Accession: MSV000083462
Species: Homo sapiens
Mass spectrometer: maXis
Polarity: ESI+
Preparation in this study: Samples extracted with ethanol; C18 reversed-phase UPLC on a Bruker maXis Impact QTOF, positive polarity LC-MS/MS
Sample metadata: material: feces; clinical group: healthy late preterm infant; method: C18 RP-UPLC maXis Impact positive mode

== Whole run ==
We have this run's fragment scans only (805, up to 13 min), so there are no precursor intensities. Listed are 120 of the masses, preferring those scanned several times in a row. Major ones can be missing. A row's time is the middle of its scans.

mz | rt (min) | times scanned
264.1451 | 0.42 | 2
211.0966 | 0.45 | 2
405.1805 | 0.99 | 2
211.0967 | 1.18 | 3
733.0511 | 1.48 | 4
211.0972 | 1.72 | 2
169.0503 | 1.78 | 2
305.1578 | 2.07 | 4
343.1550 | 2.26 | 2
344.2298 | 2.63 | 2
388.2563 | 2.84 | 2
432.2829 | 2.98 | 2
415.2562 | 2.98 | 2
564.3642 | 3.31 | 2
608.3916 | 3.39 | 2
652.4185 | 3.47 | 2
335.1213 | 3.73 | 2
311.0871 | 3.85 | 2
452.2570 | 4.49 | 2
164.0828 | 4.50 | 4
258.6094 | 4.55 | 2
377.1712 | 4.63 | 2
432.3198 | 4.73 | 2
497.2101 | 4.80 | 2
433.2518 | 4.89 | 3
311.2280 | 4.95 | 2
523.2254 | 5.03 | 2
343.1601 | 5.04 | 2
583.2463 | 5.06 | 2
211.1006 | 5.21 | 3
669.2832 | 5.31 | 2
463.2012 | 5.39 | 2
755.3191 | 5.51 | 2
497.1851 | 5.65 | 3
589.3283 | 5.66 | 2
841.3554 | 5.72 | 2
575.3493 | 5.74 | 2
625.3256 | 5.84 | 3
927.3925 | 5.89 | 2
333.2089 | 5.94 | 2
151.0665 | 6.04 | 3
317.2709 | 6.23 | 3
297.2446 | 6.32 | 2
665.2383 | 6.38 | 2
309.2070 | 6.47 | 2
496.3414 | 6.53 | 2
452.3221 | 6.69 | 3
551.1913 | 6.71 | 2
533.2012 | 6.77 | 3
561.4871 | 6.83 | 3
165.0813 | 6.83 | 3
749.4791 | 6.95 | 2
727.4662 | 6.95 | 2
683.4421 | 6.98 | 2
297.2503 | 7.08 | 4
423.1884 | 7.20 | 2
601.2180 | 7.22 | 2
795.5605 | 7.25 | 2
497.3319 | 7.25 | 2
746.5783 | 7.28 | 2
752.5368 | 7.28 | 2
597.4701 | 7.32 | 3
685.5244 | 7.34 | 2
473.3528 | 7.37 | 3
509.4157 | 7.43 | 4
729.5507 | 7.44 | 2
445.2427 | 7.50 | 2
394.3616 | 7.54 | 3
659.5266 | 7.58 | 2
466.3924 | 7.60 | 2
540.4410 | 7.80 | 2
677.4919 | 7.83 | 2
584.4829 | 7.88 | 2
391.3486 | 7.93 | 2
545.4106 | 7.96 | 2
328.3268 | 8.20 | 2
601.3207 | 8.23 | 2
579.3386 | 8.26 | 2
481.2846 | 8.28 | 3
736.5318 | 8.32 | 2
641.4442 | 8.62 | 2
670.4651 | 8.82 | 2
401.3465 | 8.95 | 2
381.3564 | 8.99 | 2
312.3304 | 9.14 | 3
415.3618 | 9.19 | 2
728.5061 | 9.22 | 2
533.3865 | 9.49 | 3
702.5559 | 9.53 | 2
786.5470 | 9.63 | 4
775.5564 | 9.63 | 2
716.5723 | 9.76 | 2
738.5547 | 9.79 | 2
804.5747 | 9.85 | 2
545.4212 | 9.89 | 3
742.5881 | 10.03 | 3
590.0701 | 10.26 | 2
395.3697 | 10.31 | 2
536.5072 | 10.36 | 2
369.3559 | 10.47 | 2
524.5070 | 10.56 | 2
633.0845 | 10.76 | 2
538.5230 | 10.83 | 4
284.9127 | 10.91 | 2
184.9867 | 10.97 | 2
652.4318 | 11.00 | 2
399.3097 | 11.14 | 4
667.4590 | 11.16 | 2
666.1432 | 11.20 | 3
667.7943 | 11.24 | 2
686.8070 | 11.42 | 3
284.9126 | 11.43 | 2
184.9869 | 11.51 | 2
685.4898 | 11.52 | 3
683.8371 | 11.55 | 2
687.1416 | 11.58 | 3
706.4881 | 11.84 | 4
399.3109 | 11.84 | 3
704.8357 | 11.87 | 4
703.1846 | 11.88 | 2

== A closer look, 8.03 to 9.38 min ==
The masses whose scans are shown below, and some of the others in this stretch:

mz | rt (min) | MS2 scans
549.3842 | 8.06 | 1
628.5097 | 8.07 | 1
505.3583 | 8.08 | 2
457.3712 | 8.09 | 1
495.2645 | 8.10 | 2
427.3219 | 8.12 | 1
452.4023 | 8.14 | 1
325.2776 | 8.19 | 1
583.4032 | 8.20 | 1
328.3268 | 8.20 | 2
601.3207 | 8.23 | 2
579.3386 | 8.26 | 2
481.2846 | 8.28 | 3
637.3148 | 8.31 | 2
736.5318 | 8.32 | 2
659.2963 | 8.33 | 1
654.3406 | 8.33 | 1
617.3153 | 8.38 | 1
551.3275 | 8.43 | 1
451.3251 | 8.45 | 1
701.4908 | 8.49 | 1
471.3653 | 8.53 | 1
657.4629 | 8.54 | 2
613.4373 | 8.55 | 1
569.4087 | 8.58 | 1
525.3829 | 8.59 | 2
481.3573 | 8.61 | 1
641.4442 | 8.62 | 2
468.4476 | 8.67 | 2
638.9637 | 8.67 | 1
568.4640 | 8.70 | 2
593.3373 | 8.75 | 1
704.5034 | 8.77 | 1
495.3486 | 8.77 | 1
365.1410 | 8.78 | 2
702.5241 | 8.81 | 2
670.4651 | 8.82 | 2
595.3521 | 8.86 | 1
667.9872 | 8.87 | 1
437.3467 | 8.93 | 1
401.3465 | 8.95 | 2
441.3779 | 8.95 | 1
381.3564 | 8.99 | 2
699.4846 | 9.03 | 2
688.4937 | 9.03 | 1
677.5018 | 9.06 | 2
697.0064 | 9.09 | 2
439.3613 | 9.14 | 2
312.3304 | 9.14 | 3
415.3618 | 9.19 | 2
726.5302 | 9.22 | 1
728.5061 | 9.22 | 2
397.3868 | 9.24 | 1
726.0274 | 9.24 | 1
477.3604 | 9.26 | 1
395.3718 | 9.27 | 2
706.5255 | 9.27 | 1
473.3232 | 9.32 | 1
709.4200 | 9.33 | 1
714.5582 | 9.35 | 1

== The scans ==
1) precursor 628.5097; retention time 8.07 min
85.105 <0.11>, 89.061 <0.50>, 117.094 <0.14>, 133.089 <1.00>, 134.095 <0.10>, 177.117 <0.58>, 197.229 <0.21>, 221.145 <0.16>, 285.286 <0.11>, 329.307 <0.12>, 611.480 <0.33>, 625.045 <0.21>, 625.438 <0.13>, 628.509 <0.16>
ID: Losses from the precursor: NH3 to 611.480. Tentative composition C32H70NO10+. A better scan would help confirm this. (p = 0.69)

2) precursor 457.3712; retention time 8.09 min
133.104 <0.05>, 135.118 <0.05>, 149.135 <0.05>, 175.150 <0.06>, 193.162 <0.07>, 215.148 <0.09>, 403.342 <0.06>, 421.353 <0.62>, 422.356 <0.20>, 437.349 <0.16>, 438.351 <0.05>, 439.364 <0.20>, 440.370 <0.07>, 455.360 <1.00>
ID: Losses from the precursor: H2O to 439.364, 2 H2O to 421.353. Candidate ion formulas, none certain: C30H49O3+, score 0.88; C27H53O3S+, score 0.11.

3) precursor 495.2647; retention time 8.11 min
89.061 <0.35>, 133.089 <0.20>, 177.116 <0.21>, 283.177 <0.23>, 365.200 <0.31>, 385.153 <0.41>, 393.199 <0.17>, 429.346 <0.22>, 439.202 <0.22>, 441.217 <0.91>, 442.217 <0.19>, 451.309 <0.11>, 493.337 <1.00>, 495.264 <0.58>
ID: Losses from the precursor: C4H8 to 439.202. Small ions: 89.061 C4H9O2+. Often a marker: 89.061 (polyethylene glycol unit); isomers are possible.

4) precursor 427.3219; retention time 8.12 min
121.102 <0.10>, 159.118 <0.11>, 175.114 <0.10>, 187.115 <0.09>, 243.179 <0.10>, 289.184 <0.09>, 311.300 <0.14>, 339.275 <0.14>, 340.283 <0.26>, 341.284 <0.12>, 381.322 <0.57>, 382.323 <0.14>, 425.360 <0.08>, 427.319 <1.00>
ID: The ion is C28H43O3+. A better scan would help confirm this. (p = 0.97)

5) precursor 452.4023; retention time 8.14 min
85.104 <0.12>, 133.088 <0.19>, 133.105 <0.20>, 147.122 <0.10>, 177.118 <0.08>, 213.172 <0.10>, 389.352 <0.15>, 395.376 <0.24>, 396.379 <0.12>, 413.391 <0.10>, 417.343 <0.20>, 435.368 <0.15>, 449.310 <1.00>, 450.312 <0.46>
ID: Tentative composition C24H54NO6+. A better scan would help confirm this. Much of the strong signal is not assigned to this ion.

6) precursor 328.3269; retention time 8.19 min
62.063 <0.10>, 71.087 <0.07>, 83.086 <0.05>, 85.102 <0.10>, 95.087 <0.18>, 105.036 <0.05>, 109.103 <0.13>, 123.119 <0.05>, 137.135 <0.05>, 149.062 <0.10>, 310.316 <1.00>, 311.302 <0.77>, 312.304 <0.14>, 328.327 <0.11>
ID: Losses from the precursor: NH3 to 311.302, H2O to 310.316. Assigned ions: 310.316 C20H40NO+, 95.087 C7H11+. [M+H]+ of C20H41NO2; a weak lead is NAE 18:0, CCCCCCCCCCCCCCCCCC(=O)NCCO or something close to it. (p = 0.64).
Chance of each structure for C20H41NO2 [M+H]+:
NAE 18:0, CCCCCCCCCCCCCCCCCC(=O)NCCO (0.37)
something else (0.63)

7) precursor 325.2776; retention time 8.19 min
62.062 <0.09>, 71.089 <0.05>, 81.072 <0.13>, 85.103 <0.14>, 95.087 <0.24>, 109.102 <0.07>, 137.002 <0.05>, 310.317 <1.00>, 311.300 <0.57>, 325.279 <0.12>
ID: Small ions: 95.087 C7H11+, 85.103 C6H13+, 81.072 C6H9+, 62.062 C2H8NO+.

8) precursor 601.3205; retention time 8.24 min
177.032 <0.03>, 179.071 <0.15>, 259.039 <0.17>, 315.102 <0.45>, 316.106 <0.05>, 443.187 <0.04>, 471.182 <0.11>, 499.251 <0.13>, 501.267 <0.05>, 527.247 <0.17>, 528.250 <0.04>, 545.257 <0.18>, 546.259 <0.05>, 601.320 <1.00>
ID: Losses from the precursor: C4H8 to 545.257. Likely formula C28H51O10P ([M+Na]+, ion C28H51NaO10P+). A better scan would help confirm this. (p = 0.76)

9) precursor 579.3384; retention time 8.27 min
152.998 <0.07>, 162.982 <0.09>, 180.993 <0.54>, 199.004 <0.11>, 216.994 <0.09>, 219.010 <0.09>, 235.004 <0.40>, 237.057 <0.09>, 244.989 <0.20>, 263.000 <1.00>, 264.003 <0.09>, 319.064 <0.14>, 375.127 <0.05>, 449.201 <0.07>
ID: Elutes with scan 8, and the two masses fit one molecule, C28H51O10P, as [M+Na]+ there and [M+H]+ here. So this ion is probably C28H52O10P+.

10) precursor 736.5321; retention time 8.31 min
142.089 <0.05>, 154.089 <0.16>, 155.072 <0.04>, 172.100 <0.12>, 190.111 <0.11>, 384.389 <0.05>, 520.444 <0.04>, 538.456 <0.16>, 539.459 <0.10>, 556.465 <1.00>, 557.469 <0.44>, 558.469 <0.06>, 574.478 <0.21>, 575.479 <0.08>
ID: Losses from the precursor: C6H10O5 to 574.478, C6H12O6 to 556.465. Likely formula C38H73NO12 ([M+H]+, ion C38H74NO12+). (p = 0.81).
Chance of each structure for C38H73NO12 [M+H]+:
CCCCCCCCCCCCCCCCCCCCCCC(O)C(=O)NC(COC1OC(CO)C(O)C(O)C1O)C(O)C(O)CCCC(=O)O (in silico) (0.13)
something else (0.87)

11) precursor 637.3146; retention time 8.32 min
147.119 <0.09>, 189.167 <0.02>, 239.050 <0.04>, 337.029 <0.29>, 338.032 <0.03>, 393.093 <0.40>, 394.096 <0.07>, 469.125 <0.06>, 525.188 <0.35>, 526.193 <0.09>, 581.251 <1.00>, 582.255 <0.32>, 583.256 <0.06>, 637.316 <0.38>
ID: Losses from the precursor: C4H8 to 581.251. Small ions: 147.119 C11H15+.

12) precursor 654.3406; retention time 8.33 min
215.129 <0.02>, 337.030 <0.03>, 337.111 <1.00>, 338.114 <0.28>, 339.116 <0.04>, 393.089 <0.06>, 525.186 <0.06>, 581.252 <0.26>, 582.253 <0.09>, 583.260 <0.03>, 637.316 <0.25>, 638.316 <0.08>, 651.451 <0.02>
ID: Losses from the precursor: NH3 to 637.316. Tentative composition C33H54NO8P2+. The call may need more than this one scan. (p = 0.61).
Chance of each structure for C33H50O8P2 [M+NH4]+:
CC(C)(C)c1ccc(OP2(=O)OCC3(CO2)COP(=O)(Oc2ccc(C(C)(C)C)cc2C(C)(C)C)OC3)c(C(C)(C)C)c1 (0.30)
something else (0.70)

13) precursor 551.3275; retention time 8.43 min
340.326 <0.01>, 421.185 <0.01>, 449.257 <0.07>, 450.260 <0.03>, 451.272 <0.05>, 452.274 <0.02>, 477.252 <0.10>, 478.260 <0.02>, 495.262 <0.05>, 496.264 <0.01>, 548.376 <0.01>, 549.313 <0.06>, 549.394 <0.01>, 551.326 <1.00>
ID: Losses from the precursor: C4H8 to 495.262. Likely formula C33H43FN2O4 ([M+H]+, ion C33H44FN2O4+). A better scan would help confirm this. (p = 0.70).
Chance of each structure for C33H43FN2O4 [M+H]+:
Cc1nc2c(cc(C3CCC(C)(C)CC3)n2C)c(-c2cc(F)c3c(c2C)CCCO3)c1C(OC(C)(C)C)C(=O)O (0.27)
something else (0.73)

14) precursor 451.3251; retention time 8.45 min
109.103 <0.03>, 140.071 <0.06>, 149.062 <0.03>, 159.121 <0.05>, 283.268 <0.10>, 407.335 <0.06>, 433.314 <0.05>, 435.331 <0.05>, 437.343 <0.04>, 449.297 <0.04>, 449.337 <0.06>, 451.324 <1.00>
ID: Losses from the precursor: H2O to 433.314, CO2 to 407.335. Tentative composition C30H43O3+. A better scan would help confirm this.

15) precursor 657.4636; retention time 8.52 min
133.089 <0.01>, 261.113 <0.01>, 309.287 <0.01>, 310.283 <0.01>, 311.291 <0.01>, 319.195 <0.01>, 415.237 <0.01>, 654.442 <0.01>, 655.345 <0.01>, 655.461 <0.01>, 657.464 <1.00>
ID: Tentative composition C34H66NaO10+. A better scan would help confirm this.

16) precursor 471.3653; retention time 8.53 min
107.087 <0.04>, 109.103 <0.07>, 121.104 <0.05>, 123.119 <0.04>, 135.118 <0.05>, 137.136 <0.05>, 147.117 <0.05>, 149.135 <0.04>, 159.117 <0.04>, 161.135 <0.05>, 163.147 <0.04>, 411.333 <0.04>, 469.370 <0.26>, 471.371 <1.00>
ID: Small ions: 149.135 C11H17+, 123.119 C9H15+, 109.103 C8H13+, 107.087 C8H11+.

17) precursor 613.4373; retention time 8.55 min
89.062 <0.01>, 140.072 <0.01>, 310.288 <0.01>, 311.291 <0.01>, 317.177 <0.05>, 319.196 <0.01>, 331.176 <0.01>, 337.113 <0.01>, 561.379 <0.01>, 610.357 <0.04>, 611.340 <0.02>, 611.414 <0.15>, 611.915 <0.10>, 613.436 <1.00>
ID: The ion is C32H62NaO9+. This ion alone may not settle the call.

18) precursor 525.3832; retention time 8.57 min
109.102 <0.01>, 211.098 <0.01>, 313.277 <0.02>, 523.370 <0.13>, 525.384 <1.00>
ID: The ion is C28H54NaO7+. A better scan would help confirm this.

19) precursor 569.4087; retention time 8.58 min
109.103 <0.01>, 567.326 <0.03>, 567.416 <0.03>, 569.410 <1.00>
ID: The ion is C30H58NaO8+. This ion alone may not settle the call.

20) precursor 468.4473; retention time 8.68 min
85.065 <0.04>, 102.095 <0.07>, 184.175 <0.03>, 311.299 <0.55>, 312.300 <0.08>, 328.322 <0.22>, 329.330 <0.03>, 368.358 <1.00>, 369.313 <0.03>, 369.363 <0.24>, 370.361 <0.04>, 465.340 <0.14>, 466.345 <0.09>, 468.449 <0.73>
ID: [M+H]+ of C29H57NO3; a weak lead is CCCCCCCCCCCCCCCCCC(=O)OCCN1C(C)(C)CC(O)CC1(C)C or something close to it. (p = 0.67)

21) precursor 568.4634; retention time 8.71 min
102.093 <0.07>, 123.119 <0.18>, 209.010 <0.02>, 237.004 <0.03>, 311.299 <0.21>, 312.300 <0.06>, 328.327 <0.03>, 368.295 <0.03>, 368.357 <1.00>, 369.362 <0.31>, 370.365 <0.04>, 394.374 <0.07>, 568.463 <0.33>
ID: Likely formula C33H61NO6 ([M+H]+, ion C33H62NO6+). (p = 0.88).
Chance of each structure for C33H61NO6 [M+H]+:
CCCCCCCCCCCCCCCCCC(=O)OCCN1C(C)(C)CC(OC(=O)CCC(=O)O)CC1(C)C (in silico) (0.22)
something else (0.78)

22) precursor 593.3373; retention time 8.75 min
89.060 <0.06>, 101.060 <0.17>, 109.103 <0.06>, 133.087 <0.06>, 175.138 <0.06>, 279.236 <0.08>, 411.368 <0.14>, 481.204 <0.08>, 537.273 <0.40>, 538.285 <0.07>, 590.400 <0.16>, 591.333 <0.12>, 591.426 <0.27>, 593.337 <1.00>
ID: Losses from the precursor: C4H8 to 537.273. Small ions: 109.103 C8H13+, 89.060 C4H9O2+.

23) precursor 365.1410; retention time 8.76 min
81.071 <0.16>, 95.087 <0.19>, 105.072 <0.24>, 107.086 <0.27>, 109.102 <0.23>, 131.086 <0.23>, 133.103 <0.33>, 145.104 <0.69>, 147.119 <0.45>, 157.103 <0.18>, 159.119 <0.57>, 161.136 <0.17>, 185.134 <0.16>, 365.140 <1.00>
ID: Fragment formulas: 159.119 C12H15+, 147.119 C11H15+, 145.104 C11H13+, 133.103 C10H13+, 107.086 C8H11+, 105.072 C8H9+. Tentative composition C22H21O5+. (p = 0.64)

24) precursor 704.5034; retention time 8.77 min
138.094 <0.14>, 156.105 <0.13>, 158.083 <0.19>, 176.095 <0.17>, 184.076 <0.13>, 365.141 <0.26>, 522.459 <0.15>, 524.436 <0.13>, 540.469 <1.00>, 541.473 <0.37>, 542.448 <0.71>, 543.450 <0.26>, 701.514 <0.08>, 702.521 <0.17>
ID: Losses from the precursor: C6H10O5 to 542.448, C6H12O6 to 524.436. Small ions: 138.094 C8H12NO+.

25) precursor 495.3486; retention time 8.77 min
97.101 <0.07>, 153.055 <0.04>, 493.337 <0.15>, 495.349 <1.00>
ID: Tentative composition C30H48NaO4+. A better scan would help confirm this.

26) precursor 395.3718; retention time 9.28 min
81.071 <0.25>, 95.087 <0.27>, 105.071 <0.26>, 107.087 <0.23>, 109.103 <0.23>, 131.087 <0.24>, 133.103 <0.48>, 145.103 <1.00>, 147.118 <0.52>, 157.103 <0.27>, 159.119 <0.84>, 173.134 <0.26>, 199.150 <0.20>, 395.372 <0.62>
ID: Tentative composition C29H47+. (p = 0.88). Class: Steroids and steroid derivatives.
Chance of each structure:
Ikshusterol, CCC(CCC(C)C1CCC2C3C(O)C=C4CC(O)CCC4(C)C3CCC12C)C(C)C as [M+H-2H2O]+ (0.19)
Stigmast-4-ene-3,6-diol, CCC(CCC(C)C1CCC2C3CC(O)C4=CC(O)CCC4(C)C3CCC12C)C(C)C as [M+H-2H2O]+ (0.04)
CCC(CCC(C)C1CCC2C3C=CC4=CC=CCC4(C)C3CCC12C)C(C)C as [M+H]+ (0.04)
something else (0.73)

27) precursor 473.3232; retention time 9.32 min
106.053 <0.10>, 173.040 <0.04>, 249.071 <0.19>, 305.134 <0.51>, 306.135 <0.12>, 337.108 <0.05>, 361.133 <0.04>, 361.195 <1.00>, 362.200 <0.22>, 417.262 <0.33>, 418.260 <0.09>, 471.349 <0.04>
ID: Likely formula C29H45O3P ([M+H]+, ion C29H46O3P+). (p = 0.94). Class: Benzene and substituted derivatives.
Chance of each structure for C29H45O3P [M+H]+:
CC(C)(C)c1ccc(OP(C)(=O)Oc2ccc(C(C)(C)C)cc2C(C)(C)C)c(C(C)(C)C)c1 (0.25)
bis(2,4-ditert-butylphenyl) methyl phosphite, COP(Oc1ccc(C(C)(C)C)cc1C(C)(C)C)Oc1ccc(C(C)(C)C)cc1C(C)(C)C (0.14)
Cc1cc(C(C)(C)C)c(OP(O)Oc2ccc(C(C)(C)C)cc2C(C)(C)C)c(C(C)(C)C)c1 (0.11)
something else (0.50)

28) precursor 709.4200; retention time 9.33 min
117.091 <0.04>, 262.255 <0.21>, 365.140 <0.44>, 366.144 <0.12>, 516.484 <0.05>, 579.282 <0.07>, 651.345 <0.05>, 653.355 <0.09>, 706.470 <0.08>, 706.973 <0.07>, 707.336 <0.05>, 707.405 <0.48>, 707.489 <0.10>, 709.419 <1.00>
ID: Losses from the precursor: C4H8 to 653.355.

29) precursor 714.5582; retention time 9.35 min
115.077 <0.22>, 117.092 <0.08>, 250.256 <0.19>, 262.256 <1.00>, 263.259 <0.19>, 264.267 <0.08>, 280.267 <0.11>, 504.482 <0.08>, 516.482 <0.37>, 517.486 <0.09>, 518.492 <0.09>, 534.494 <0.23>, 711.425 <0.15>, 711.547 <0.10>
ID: Losses from the precursor: C6H12O6 to 534.494. A weak lead: HexCer 34:2;O3, C40H75NO9, [M+H]+. (p = 0.93)

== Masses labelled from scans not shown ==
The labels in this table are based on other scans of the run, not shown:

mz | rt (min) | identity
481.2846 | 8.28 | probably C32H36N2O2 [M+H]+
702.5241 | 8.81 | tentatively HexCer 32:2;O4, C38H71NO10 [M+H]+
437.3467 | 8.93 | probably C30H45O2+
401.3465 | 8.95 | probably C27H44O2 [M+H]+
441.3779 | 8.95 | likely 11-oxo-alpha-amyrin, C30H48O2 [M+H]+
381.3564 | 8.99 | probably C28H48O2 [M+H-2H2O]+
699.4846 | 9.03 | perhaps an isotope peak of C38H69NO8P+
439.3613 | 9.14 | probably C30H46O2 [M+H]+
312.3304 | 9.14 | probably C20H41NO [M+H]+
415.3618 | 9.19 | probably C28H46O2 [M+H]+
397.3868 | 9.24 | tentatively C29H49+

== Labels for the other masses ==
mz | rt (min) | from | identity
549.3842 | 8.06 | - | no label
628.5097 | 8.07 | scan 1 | tentatively C32H70NO10+
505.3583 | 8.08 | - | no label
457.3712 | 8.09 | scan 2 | no label
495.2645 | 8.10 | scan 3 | no label
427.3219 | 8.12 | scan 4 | probably C28H43O3+
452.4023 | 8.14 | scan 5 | tentatively C24H54NO6+ (the spectrum may be mixed)
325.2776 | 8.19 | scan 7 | no label
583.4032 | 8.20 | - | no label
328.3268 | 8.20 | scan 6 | tentatively NAE 18:0 or an isomer, C20H41NO2 [M+H]+
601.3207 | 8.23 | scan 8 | probably C28H51O10P [M+Na]+
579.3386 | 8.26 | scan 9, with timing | probably [M+H]+ of the molecule that gives 601.3207 (C28H51O10P)
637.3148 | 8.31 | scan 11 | no label
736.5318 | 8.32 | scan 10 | probably C38H73NO12 [M+H]+
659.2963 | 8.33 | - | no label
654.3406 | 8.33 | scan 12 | tentatively C33H54NO8P2+
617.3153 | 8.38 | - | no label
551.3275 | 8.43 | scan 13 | probably C33H43FN2O4 [M+H]+
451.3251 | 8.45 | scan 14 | tentatively C30H43O3+
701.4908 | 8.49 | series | likely a PEG-type polymer or detergent, in a series 44.026 Da apart in neutral mass
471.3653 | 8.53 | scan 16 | no label
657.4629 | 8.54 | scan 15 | tentatively C34H66NaO10+, in a PEG-type series, so probably a contaminant
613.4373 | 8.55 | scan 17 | probably C32H62NaO9+, in a PEG-type series, so probably a contaminant
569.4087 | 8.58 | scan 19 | probably C30H58NaO8+, in a PEG-type series, so probably a contaminant
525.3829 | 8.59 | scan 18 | probably C28H54NaO7+, in a PEG-type series, so probably a contaminant
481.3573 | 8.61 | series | likely a PEG-type polymer or detergent, in a series 44.026 Da apart in neutral mass
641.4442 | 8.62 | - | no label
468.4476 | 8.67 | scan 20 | tentatively CCCCCCCCCCCCCCCCCC(=O)OCCN1C(C)(C)CC(O)CC1(C)C or an isomer, C29H57NO3 [M+H]+, usually a lab contaminant
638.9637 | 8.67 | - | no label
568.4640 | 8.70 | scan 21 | probably C33H61NO6 [M+H]+
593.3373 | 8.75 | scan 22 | no label
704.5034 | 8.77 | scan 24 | no label
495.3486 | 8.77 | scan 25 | tentatively C30H48NaO4+
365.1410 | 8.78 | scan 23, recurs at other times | tentatively C22H21O5+ (perhaps background, or a peak's tail)
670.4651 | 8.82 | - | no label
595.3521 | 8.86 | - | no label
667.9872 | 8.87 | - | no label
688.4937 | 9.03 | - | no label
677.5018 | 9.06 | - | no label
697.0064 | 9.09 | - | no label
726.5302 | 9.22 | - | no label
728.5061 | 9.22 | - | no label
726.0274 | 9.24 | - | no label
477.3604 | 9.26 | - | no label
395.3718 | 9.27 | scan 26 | tentatively C29H47+
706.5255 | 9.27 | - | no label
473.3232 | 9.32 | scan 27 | probably C29H45O3P [M+H]+
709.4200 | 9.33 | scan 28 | no label
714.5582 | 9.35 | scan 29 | tentatively HexCer 34:2;O3, C40H75NO9 [M+H]+

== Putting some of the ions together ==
- At 8.23 min, 2 masses probably come from one molecule, C28H51O10P: 601.3207 [M+Na]+ and 579.3386 [M+H]+.